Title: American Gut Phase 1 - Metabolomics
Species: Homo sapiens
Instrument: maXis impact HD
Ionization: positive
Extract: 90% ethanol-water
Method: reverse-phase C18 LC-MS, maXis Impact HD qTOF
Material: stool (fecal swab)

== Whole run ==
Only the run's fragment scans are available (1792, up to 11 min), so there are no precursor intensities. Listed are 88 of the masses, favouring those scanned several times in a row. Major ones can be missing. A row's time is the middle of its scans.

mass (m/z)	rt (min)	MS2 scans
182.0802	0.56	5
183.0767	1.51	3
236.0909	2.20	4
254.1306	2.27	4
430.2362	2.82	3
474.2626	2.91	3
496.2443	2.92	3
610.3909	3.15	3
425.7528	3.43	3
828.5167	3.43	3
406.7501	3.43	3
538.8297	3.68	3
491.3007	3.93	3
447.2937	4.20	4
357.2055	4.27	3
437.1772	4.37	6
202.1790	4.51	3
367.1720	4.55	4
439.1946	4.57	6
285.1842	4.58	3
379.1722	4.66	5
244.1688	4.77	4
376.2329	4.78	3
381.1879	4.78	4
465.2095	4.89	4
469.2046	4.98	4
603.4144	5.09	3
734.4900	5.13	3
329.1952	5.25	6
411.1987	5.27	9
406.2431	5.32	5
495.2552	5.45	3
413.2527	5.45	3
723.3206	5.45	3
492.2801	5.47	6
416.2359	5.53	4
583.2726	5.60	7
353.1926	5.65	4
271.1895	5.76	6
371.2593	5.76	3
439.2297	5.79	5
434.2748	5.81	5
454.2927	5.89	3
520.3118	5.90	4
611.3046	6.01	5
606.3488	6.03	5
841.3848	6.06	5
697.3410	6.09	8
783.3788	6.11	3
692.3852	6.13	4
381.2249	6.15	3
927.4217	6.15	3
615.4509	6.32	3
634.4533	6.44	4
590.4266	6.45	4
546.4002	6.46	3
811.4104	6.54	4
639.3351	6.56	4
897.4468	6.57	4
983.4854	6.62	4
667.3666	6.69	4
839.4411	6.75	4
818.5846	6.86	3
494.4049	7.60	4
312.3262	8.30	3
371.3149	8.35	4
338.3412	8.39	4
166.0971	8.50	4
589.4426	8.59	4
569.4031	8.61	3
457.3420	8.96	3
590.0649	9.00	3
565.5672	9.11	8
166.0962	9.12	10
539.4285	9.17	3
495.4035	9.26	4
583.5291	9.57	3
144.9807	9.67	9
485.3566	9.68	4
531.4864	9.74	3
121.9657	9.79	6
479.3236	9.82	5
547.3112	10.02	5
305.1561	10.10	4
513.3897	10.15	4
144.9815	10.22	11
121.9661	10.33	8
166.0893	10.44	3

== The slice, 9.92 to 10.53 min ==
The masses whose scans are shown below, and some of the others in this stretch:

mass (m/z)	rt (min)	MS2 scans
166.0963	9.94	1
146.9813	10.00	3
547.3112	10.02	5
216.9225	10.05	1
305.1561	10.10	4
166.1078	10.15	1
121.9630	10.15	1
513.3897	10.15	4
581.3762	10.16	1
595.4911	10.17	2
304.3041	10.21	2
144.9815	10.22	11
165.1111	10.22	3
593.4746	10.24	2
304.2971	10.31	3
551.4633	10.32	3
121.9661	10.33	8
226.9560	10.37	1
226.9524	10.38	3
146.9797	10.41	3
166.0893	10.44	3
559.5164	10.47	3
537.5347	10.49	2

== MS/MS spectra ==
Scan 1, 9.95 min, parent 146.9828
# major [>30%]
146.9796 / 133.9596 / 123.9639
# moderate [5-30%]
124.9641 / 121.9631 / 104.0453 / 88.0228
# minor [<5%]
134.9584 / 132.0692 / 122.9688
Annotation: Likely inorganic or metal-containing ion.

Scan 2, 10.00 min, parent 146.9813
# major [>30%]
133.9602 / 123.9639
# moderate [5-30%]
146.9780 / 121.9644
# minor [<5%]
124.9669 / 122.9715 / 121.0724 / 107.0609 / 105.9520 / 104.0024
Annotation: Likely inorganic or metal-containing ion.

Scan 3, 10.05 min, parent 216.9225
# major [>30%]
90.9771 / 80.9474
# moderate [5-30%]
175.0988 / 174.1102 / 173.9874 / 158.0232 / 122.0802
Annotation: Likely inorganic or metal-containing ion.

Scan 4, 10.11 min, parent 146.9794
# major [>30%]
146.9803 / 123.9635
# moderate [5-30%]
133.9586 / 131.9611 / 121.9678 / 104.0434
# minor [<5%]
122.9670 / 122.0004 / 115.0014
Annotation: Likely inorganic or metal-containing ion.

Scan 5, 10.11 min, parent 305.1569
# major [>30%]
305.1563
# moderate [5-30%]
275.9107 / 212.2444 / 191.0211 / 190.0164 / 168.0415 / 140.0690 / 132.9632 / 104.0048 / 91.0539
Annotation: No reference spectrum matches. No formula scored well. Fragments with one fitting formula: 91.0539 C7H7+.

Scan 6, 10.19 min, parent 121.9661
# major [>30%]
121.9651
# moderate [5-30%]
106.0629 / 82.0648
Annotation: Likely inorganic or metal-containing ion. A better scan would help confirm this.

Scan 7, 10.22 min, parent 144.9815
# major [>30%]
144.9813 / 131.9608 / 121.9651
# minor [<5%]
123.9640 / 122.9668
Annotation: Likely inorganic or metal-containing ion.

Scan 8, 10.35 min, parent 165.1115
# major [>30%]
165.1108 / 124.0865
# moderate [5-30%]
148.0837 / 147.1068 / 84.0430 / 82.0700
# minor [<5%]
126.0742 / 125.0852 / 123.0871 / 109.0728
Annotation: Ion formula probably C6H14N4Na+. A better scan would help confirm this.
Assigned peaks:
m/z 165.1108 C6H14N4Na+ (precursor)
m/z 148.0837 C6H11N3Na+ (NH3 lost)
m/z 124.0865 C6H10N3+

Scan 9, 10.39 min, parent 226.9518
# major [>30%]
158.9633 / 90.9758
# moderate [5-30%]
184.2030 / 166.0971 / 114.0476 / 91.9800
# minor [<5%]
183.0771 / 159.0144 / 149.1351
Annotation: Likely salt cluster ion.

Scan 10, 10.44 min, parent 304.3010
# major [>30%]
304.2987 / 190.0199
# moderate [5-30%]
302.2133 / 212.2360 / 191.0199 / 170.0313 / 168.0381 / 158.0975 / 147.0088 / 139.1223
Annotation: Ion formula probably C21H38N+. A better scan would help confirm this.

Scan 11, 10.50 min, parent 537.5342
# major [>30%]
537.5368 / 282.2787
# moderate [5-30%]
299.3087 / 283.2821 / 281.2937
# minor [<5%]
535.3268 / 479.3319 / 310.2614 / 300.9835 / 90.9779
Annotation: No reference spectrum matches. Ranked ion formulas (unconfirmed): C34H69N2O2+ 0.24.

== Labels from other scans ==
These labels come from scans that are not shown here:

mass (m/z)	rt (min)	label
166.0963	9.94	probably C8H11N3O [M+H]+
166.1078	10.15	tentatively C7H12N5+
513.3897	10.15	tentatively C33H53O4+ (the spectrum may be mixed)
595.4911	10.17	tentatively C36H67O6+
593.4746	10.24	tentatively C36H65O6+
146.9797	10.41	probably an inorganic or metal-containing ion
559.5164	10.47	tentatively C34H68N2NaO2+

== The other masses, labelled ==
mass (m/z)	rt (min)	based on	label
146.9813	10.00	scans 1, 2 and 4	probably an inorganic or metal-containing ion
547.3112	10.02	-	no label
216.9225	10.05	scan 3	probably an inorganic or metal-containing ion
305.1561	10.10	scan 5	no label
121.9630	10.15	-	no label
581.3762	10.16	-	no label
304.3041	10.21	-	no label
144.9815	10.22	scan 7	probably an inorganic or metal-containing ion
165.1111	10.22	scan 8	tentatively C6H14N4Na+
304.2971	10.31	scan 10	tentatively C21H38N+
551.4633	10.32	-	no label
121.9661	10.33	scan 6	probably an inorganic or metal-containing ion
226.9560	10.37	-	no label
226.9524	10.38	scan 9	probably a salt cluster ion
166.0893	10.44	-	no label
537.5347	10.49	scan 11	no label